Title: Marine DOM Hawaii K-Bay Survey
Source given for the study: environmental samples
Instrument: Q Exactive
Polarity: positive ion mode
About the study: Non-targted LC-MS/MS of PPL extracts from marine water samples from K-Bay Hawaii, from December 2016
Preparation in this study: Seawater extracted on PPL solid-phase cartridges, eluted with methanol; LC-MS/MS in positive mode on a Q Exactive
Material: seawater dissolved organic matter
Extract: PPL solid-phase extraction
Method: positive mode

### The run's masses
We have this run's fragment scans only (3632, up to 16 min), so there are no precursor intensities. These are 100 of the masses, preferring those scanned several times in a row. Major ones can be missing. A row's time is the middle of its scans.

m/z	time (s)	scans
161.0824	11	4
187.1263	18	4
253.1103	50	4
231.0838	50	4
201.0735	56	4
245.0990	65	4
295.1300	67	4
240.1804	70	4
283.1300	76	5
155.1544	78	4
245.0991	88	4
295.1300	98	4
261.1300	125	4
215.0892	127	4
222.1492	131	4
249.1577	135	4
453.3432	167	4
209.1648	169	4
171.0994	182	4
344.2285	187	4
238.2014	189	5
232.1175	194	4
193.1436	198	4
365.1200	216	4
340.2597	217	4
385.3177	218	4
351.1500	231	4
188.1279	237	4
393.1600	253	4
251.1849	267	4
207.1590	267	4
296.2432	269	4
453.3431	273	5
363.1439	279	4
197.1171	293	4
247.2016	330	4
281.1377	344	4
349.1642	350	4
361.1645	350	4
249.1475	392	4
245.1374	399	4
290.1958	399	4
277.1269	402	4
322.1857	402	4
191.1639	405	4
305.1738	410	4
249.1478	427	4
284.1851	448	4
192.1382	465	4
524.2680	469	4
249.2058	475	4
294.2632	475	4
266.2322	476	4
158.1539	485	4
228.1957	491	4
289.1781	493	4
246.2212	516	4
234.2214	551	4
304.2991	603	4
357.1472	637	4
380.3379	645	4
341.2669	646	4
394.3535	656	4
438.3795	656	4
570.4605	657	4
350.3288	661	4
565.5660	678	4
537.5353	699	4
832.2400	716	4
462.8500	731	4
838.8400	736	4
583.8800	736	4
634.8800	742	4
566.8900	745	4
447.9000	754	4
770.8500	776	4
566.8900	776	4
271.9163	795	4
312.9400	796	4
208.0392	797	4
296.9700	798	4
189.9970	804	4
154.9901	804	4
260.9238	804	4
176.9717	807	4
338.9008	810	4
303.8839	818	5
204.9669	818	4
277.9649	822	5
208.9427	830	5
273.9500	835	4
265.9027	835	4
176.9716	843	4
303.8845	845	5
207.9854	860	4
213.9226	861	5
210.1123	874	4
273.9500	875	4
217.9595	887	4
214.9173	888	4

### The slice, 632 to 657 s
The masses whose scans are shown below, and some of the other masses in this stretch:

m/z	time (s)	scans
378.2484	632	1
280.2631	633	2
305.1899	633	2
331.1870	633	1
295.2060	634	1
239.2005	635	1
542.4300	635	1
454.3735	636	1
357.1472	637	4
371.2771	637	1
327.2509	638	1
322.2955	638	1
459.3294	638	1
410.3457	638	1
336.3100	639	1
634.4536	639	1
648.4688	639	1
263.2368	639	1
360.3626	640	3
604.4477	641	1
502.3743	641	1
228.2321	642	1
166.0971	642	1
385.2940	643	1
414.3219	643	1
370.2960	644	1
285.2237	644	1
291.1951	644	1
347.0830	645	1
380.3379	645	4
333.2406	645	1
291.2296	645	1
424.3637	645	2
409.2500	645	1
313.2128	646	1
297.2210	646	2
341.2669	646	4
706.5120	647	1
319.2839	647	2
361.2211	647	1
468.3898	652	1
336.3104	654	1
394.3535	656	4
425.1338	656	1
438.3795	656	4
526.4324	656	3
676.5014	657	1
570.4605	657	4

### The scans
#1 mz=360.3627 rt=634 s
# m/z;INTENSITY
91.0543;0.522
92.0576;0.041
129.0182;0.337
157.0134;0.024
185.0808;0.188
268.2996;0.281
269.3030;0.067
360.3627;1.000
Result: Likely Cetalkonium, CCCCCCCCCCCCCCCC[N+](C)(C)Cc1ccccc1 or a close isomer (C25H46N, [M]+). Likely class: Benzene and substituted derivatives.
Peaks:
- 91.0543 C7H7+
- 268.2996 C18H38N+ loss of C7H8
- 360.3627 precursor

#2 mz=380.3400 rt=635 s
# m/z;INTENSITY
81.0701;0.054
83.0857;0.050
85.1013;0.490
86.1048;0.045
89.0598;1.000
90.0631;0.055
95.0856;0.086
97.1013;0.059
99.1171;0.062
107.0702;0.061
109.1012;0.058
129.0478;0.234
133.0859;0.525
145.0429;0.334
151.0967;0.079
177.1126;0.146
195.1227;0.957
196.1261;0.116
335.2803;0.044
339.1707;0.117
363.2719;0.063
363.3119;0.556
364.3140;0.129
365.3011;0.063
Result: Low-mass fragments fit 109.1012 C8H13+, 107.0702 C4H11O3+, 99.1171 C7H15+, 97.1013 C7H13+, 95.0856 C7H11+, 89.0598 C4H9O2+, 85.1013 C6H13+, 81.0701 C6H9+. Commonly read as 89.0598 (polyethylene glycol unit), though other structures fit.

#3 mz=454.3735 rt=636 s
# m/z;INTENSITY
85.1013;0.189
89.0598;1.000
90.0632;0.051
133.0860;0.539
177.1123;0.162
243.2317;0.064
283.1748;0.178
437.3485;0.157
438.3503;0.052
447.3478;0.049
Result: Tentatively CCCCCCCCCCCOCCOCCOCCOCCOCCOCCO or a related isomer (C23H48O7, [M+NH4]+). Likely class: Organooxygen compounds.
Peaks:
- 85.1013 C6H13+
- 89.0598 C4H9O2+
- 133.0860 C6H13O3+
- 177.1123 C8H17O4+
- 243.2317 C15H31O2+
- 283.1748 C12H27O7+
- 437.3485 C23H49O7+ loss of NH3

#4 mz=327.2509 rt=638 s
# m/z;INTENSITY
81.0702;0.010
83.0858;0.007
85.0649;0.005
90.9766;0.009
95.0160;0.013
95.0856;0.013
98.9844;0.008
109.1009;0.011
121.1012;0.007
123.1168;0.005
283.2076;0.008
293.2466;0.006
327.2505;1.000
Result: The ion is C19H35O4+. A better scan would help confirm this.
Peaks:
- 81.0702 C6H9+
- 83.0858 C6H11+
- 85.0649 C5H9O+
- 95.0856 C7H11+
- 109.1009 C8H13+
- 121.1012 C9H13+
- 123.1168 C9H15+
- 327.2505 precursor

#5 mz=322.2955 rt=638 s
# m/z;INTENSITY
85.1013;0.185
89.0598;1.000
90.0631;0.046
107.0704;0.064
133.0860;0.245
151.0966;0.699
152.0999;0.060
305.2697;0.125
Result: Tentatively 2-[2-(2-undecoxyethoxy)ethoxy]ethanol, CCCCCCCCCCCOCCOCCOCCO or a related isomer (C17H36O4, [M+NH4]+). Likely class: Organooxygen compounds.
Peaks:
- 85.1013 C6H13+
- 107.0704 C4H11O3+
- 151.0966 C6H15O4+
- 305.2697 C17H37O4+ loss of NH3

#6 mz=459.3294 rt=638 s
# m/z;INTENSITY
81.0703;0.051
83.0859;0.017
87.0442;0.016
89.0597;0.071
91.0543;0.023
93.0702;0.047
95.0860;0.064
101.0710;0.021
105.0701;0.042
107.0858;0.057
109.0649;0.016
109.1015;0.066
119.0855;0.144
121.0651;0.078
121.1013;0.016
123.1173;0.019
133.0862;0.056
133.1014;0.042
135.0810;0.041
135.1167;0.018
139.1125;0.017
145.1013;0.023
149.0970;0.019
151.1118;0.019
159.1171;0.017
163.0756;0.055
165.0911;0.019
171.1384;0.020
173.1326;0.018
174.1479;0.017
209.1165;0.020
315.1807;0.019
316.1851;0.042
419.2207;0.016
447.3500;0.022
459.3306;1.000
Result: Appears at about the same time as scan 3, and the two masses fit one molecule, C23H48O7, as [M+NH4]+ there and [M+Na]+ here. Tentatively CCCCCCCCCCCOCCOCCOCCOCCOCCOCCO or a related isomer (C23H48O7, [M+Na]+). Another ion of the same compound would help confirm this.
Peaks:
- 81.0703 C6H9+
- 83.0859 C6H11+
- 87.0442 C4H7O2+
- 89.0597 C4H9O2+
- 91.0543 C7H7+
- 93.0702 C7H9+
- 95.0860 C7H11+
- 105.0701 C8H9+
- 107.0858 C8H11+
- 109.0649 C7H9O+
- 109.1015 C8H13+
- 119.0855 C9H11+
- 121.0651 C8H9O+
- 121.1013 C9H13+
- 123.1173 C9H15+
- 133.0862 C6H13O3+
- 133.1014 C10H13+
- 135.0810 C9H11O+
- 135.1167 C10H15+
- 139.1125 C9H15O+
- 145.1013 C11H13+
- 149.0970 C10H13O+
- 151.1118 C10H15O+
- 159.1171 C12H15+
- 163.0756 C10H11O2+
- 165.0911 C10H13O2+
- 171.1384 C10H19O2+
- 173.1326 C13H17+
- 209.1165 C12H17O3+
- 459.3306 precursor

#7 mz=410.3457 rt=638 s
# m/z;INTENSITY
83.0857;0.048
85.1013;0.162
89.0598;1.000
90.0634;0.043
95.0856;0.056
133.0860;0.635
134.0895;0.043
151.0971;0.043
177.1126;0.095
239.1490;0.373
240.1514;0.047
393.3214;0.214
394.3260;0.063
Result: Tentatively 2-[2-[2-[2-(2-undecoxyethoxy)ethoxy]ethoxy]ethoxy]ethanol, CCCCCCCCCCCOCCOCCOCCOCCOCCO or a related isomer (C21H44O6, [M+NH4]+).
Peaks:
- 83.0857 C6H11+
- 85.1013 C6H13+
- 95.0856 C7H11+
- 151.0971 C6H15O4+
- 239.1490 C10H23O6+
- 393.3214 C21H45O6+ loss of NH3

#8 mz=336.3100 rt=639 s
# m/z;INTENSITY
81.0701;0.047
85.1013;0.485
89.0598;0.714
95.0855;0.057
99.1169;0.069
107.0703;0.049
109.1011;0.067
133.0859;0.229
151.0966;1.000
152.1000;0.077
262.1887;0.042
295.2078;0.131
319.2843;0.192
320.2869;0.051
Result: Likely Triethylene Glycol Monododecyl Ether, CCCCCCCCCCCCOCCOCCOCCO or a close isomer (C18H38O4, [M+NH4]+). Likely class: Organooxygen compounds.
Peaks:
- 81.0701 C6H9+
- 85.1013 C6H13+
- 95.0855 C7H11+
- 99.1169 C7H15+
- 107.0703 C4H11O3+
- 109.1011 C8H13+
- 151.0966 C6H15O4+
- 319.2843 C18H39O4+ loss of NH3

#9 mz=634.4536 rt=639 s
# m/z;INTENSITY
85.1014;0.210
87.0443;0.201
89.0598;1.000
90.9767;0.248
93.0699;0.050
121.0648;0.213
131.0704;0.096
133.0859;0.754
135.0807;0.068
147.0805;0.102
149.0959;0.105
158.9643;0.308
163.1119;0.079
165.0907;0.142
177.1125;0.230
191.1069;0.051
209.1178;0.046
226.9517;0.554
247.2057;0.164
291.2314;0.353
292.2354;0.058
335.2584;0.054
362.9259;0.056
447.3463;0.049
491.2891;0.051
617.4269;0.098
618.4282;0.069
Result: Tentatively Nonoxynol-9, CCCCCCCCCc1ccc(OCCOCCOCCOCCOCCOCCOCCOCCOCCO)cc1 (C33H60O10, [M+NH4]+). Likely class: Phenol ethers.
Peaks:
- 85.1014 C6H13+
- 87.0443 C4H7O2+
- 89.0598 C4H9O2+
- 93.0699 C7H9+
- 121.0648 C8H9O+
- 131.0704 C6H11O3+
- 133.0859 C6H13O3+
- 135.0807 C9H11O+
- 147.0805 C10H11O+
- 149.0959 C10H13O+
- 163.1119 C11H15O+
- 165.0907 C10H13O2+
- 177.1125 C8H17O4+
- 191.1069 C12H15O2+
- 209.1178 C12H17O3+
- 247.2057 C17H27O+
- 291.2314 C19H31O2+
- 335.2584 C21H35O3+
- 617.4269 C33H61O10+ loss of NH3
Ranked candidates for C33H60O10 [M+NH4]+:
- 0.61 Nonoxynol-9, CCCCCCCCCc1ccc(OCCOCCOCCOCCOCCOCCOCCOCCOCCO)cc1
- 0.06 CCC(C)CCC(CC)c1ccc(OCCOCCOCCOCCOCCOCCOCCOCCOCCO)cc1
- 0.05 CCC(C)CC(C)(CC)c1ccc(OCCOCCOCCOCCOCCOCCOCCOCCOCCO)cc1
- 0.03 CCCCCCCCCc1ccccc1OCCOCCOCCOCCOCCOCCOCCOCCOCCO
- 0.25 none of these

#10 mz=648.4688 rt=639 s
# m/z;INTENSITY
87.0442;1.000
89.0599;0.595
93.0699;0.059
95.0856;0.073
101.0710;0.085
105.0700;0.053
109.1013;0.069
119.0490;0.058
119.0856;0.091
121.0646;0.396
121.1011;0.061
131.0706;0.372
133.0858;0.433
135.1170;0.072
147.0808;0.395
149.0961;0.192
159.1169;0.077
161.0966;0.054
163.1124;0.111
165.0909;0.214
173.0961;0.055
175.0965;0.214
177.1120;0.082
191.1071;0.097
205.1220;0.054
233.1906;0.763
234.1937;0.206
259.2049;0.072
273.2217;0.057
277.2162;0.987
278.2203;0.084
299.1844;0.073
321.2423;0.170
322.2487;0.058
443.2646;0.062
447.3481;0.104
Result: C34H66NO10+; most likely C34H62O10 as [M+NH4]+. No structure assigned.
Peaks:
- 87.0442 C4H7O2+
- 93.0699 C7H9+
- 95.0856 C7H11+
- 105.0700 C8H9+
- 109.1013 C8H13+
- 119.0490 C8H7O+
- 119.0856 C9H11+
- 121.0646 C8H9O+
- 121.1011 C9H13+
- 131.0706 C6H11O3+
- 135.1170 C10H15+
- 147.0808 C10H11O+
- 149.0961 C10H13O+
- 159.1169 C12H15+
- 161.0966 C11H13O+
- 163.1124 C11H15O+
- 165.0909 C10H13O2+
- 173.0961 C12H13O+
- 175.0965 C8H15O4+
- 191.1071 C12H15O2+
- 205.1220 C13H17O2+
- 233.1906 C16H25O+
- 259.2049 C18H27O+
- 273.2217 C19H29O+
- 277.2162 C18H29O2+
- 299.1844 C16H27O5+
- 321.2423 C20H33O3+

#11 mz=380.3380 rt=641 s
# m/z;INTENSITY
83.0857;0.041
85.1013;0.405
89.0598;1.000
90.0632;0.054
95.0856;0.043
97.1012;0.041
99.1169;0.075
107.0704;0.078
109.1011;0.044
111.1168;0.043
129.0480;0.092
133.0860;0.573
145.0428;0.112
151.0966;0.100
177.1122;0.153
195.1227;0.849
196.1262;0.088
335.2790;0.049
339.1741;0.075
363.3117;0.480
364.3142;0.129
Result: Likely 3,6,9,12-Tetraoxatetracosan-1-ol, CCCCCCCCCCCCOCCOCCOCCOCCO or a close isomer (C20H42O5, [M+NH4]+).
Peaks:
- 83.0857 C6H11+
- 85.1013 C6H13+
- 95.0856 C7H11+
- 97.1012 C7H13+
- 99.1169 C7H15+
- 107.0704 C4H11O3+
- 109.1011 C8H13+
- 111.1168 C8H15+
- 151.0966 C6H15O4+
- 195.1227 C8H19O5+
- 335.2790 C18H39O5+ loss of C2H7N
- 363.3117 C20H43O5+ loss of NH3

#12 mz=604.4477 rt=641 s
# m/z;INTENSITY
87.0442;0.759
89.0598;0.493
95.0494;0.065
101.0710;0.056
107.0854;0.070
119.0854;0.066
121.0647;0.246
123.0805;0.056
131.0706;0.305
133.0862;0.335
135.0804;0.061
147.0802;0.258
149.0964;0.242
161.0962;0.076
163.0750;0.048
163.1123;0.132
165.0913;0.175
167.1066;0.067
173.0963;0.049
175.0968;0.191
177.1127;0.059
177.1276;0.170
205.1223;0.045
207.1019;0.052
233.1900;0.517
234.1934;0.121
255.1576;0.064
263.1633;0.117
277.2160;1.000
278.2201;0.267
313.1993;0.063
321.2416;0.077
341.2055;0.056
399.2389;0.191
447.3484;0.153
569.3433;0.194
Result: Low-mass fragments fit 163.1123 C11H15O+, 119.0854 C9H11+, 107.0854 C8H11+, 101.0710 C4H9N2O+, 89.0598 C4H9O2+, 87.0442 C4H7O2+. Commonly read as 89.0598 (polyethylene glycol unit), though other structures fit.

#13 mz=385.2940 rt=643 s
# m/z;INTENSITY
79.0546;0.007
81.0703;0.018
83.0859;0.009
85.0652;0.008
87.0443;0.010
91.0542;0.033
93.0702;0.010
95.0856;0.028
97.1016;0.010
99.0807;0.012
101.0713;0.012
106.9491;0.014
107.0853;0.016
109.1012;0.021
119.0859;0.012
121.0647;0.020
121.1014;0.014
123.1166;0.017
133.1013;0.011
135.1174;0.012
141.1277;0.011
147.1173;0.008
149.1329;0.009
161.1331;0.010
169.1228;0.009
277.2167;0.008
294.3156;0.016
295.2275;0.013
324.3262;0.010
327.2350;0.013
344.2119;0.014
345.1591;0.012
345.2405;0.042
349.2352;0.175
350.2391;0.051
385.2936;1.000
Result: Comes out with scan 11, and together they fit one molecule, C20H42O5, as [M+NH4]+ there and [M+Na]+ here. So this ion is probably C20H42NaO5+.

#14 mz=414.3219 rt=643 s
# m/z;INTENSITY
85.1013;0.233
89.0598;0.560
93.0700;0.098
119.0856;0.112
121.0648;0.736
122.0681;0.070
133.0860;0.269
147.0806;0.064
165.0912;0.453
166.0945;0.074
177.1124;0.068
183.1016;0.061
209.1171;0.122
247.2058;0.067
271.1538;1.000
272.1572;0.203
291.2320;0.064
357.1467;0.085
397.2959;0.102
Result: C23H44NO5+; most likely C23H40O5 as [M+NH4]+. No structure assigned.
Peaks:
- 85.1013 C6H13+
- 93.0700 C7H9+
- 119.0856 C9H11+
- 121.0648 C8H9O+
- 147.0806 C10H11O+
- 165.0912 C10H13O2+
- 183.1016 C10H15O3+
- 209.1171 C12H17O3+
- 271.1538 C14H23O5+
- 397.2959 C23H41O5+ loss of NH3

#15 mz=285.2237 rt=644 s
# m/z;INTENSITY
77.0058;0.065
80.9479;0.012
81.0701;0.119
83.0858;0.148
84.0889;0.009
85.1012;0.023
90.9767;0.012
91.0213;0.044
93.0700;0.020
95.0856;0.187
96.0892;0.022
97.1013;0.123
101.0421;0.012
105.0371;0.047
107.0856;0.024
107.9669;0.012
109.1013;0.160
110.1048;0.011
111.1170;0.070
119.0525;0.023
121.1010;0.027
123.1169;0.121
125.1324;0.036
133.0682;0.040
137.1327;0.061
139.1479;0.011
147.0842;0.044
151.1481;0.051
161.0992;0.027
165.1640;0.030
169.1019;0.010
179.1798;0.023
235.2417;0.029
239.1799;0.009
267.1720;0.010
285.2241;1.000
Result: C17H33OS+; most likely C17H32OS as [M+H]+. No structure assigned.
Peaks:
- 77.0058 C2H5OS+
- 81.0701 C6H9+
- 83.0858 C6H11+
- 85.1012 C6H13+
- 91.0213 C3H7OS+
- 93.0700 C7H9+
- 95.0856 C7H11+
- 97.1013 C7H13+
- 101.0421 C5H9S+
- 105.0371 C4H9OS+
- 107.0856 C8H11+
- 109.1013 C8H13+
- 111.1170 C8H15+
- 119.0525 C5H11OS+
- 121.1010 C9H13+
- 123.1169 C9H15+
- 125.1324 C9H17+
- 133.0682 C6H13OS+
- 137.1327 C10H17+
- 139.1479 C10H19+
- 147.0842 C7H15OS+
- 151.1481 C11H19+
- 161.0992 C8H17OS+
- 165.1640 C12H21+
- 179.1798 C13H23+
- 235.2417 C17H31+ loss of H2OS
- 285.2241 precursor

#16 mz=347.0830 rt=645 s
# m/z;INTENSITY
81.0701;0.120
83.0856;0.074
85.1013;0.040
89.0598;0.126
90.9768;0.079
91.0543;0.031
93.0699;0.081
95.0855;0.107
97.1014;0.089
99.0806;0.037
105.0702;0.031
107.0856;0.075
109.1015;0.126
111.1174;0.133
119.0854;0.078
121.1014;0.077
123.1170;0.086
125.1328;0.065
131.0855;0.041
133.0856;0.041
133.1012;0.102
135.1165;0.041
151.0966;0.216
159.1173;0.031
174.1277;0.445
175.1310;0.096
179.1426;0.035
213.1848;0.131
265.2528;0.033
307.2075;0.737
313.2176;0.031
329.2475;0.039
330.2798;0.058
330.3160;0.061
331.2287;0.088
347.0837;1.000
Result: Low-mass fragments fit 135.1165 C10H15+, 133.1012 C10H13+, 131.0855 C10H11+, 125.1328 C9H17+, 123.1170 C9H15+, 121.1014 C9H13+, 119.0854 C9H11+, 111.1174 C8H15+, 109.1015 C8H13+, 107.0856 C8H11+, 97.1014 C7H13+, 95.0855 C7H11+, 93.0699 C7H9+, 89.0598 C4H9O2+, 85.1013 C6H13+, 83.0856 C6H11+, 81.0701 C6H9+. Commonly read as 89.0598 (polyethylene glycol unit), though other structures fit.

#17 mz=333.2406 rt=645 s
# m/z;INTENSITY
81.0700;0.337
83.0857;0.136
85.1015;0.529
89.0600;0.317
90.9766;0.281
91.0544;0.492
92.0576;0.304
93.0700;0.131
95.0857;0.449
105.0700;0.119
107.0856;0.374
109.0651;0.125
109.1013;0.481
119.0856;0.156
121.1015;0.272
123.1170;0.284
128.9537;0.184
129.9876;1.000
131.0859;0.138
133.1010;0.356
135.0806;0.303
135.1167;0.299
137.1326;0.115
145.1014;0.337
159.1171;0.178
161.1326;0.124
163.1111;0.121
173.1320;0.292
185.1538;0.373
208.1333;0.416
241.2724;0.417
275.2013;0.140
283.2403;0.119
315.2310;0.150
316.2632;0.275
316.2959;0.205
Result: Losses from the precursor: H2O to 315.2310. Low-mass fragments fit 161.1326 C12H17+, 159.1171 C12H15+, 145.1014 C11H13+, 137.1326 C10H17+, 135.1167 C10H15+, 133.1010 C10H13+, 131.0859 C10H11+, 123.1170 C9H15+, 121.1015 C9H13+, 119.0856 C9H11+, 109.1013 C8H13+, 107.0856 C8H11+, 105.0700 C8H9+, 95.0857 C7H11+, 93.0700 C7H9+, 91.0544 C7H7+, 89.0600 C4H9O2+, 85.1015 C6H13+, 83.0857 C6H11+, 81.0700 C6H9+. Commonly read as 91.0544 (benzyl or tropylium), 89.0600 (polyethylene glycol unit), though other structures fit.

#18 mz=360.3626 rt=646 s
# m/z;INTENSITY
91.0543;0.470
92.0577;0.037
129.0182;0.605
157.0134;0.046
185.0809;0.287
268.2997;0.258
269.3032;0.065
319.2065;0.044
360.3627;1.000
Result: The ion is C25H46N+.

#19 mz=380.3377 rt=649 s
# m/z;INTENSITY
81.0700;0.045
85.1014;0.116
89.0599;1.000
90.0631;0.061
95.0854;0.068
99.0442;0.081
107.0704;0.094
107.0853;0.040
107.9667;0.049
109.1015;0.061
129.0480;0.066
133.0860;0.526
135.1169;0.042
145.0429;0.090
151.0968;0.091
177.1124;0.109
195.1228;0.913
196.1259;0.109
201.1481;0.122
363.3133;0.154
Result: Tentatively 3,6,9,12-Tetraoxatetracosan-1-ol, CCCCCCCCCCCCOCCOCCOCCOCCO or a related isomer (C20H42O5, [M+NH4]+).
Peaks:
- 81.0700 C6H9+
- 85.1014 C6H13+
- 95.0854 C7H11+
- 99.0442 C5H7O2+
- 107.0704 C4H11O3+
- 107.0853 C8H11+
- 109.1015 C8H13+
- 135.1169 C10H15+
- 151.0968 C6H15O4+
- 195.1228 C8H19O5+
- 201.1481 C11H21O3+
- 363.3133 C20H43O5+ loss of NH3

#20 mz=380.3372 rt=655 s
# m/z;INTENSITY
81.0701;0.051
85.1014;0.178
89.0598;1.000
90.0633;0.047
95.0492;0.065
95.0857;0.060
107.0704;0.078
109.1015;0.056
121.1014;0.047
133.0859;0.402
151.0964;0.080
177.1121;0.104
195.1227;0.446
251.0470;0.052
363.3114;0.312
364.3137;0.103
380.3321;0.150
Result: Likely 3,6,9,12-Tetraoxatetracosan-1-ol, CCCCCCCCCCCCOCCOCCOCCOCCO or a close isomer (C20H42O5, [M+NH4]+). Likely class: Organooxygen compounds.
Peaks:
- 81.0701 C6H9+
- 85.1014 C6H13+
- 95.0492 C6H7O+
- 95.0857 C7H11+
- 107.0704 C4H11O3+
- 109.1015 C8H13+
- 121.1014 C9H13+
- 151.0964 C6H15O4+
- 195.1227 C8H19O5+
- 363.3114 C20H43O5+ loss of NH3

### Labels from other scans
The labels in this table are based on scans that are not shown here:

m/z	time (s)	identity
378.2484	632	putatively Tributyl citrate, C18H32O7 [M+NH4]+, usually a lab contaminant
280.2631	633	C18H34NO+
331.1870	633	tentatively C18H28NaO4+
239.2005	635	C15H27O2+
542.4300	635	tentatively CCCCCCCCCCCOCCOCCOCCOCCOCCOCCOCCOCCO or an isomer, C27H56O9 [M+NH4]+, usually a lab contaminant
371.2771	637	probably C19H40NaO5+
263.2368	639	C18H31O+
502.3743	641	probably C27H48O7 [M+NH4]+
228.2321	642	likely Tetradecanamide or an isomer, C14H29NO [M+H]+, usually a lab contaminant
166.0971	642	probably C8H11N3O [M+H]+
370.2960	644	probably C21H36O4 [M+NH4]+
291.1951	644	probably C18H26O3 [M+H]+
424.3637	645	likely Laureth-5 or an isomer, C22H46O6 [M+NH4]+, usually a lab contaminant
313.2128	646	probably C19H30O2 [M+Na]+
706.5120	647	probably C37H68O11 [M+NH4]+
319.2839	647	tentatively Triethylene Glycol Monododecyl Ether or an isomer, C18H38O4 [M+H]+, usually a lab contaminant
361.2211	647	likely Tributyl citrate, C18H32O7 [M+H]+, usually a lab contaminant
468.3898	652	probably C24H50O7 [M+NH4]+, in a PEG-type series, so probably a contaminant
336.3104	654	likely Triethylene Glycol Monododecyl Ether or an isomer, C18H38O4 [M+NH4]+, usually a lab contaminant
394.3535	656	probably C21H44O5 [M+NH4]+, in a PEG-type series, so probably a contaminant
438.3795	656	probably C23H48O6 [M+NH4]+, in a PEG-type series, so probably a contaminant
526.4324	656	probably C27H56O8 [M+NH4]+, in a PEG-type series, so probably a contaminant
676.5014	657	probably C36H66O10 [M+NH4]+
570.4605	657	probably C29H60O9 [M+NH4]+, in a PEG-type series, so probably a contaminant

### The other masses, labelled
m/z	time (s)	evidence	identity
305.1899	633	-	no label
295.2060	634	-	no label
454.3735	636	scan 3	tentatively CCCCCCCCCCCOCCOCCOCCOCCOCCOCCO or an isomer, C23H48O7 [M+NH4]+, usually a lab contaminant
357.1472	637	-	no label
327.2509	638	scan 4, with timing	probably C19H35O4+, though it may just be [M+Na]+ of the molecule that gives 322.2955 (tentatively 2-[2-(2-undecoxyethoxy)ethoxy]ethanol or an isomer), usually a lab contaminant
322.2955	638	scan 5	tentatively 2-[2-(2-undecoxyethoxy)ethoxy]ethanol or an isomer, C17H36O4 [M+NH4]+, usually a lab contaminant
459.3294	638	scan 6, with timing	probably [M+Na]+ of the molecule that gives 454.3735 (tentatively CCCCCCCCCCCOCCOCCOCCOCCOCCOCCO or an isomer), usually a lab contaminant
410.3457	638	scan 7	tentatively 2-[2-[2-[2-(2-undecoxyethoxy)ethoxy]ethoxy]ethoxy]ethanol or an isomer, C21H44O6 [M+NH4]+, usually a lab contaminant
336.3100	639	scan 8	likely Triethylene Glycol Monododecyl Ether or an isomer, C18H38O4 [M+NH4]+, usually a lab contaminant
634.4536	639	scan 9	tentatively Nonoxynol-9, C33H60O10 [M+NH4]+, usually a lab contaminant
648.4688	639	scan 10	probably C34H62O10 [M+NH4]+
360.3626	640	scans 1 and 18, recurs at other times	likely Cetalkonium or an isomer, C25H46N [M]+, usually a lab contaminant (perhaps background, or a peak's tail)
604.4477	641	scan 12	no label
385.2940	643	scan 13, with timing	probably [M+Na]+ of the molecule that gives 380.3379 (likely 3,6,9,12-Tetraoxatetracosan-1-ol or an isomer), usually a lab contaminant
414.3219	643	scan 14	probably C23H40O5 [M+NH4]+
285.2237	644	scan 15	probably C17H32OS [M+H]+
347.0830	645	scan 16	no label
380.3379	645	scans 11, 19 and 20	likely 3,6,9,12-Tetraoxatetracosan-1-ol or an isomer, C20H42O5 [M+NH4]+, usually a lab contaminant
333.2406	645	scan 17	no label
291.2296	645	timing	probably [M+H]+ of the molecule that gives 313.2128 (C19H30O2)
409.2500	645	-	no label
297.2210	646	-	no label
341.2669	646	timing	probably [M+Na]+ of the molecule that gives 319.2839 (tentatively Triethylene Glycol Monododecyl Ether or an isomer), usually a lab contaminant
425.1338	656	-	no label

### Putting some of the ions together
- At 636 s, 2 masses probably come from one molecule, tentatively CCCCCCCCCCCOCCOCCOCCOCCOCCOCCO or an isomer (C23H48O7), usually a lab contaminant: 454.3735 [M+NH4]+ and 459.3294 [M+Na]+.
- At 645 s, 2 masses probably come from one molecule, likely 3,6,9,12-Tetraoxatetracosan-1-ol or an isomer (C20H42O5), usually a lab contaminant: 380.3379 [M+NH4]+ and 385.2940 [M+Na]+.
- At 646 s, 2 masses probably come from one molecule, C19H30O2: 313.2128 [M+Na]+ and 291.2296 [M+H]+.
- At 647 s, 2 masses probably come from one molecule, tentatively Triethylene Glycol Monododecyl Ether or an isomer (C18H38O4), usually a lab contaminant: 319.2839 [M+H]+ and 341.2669 [M+Na]+.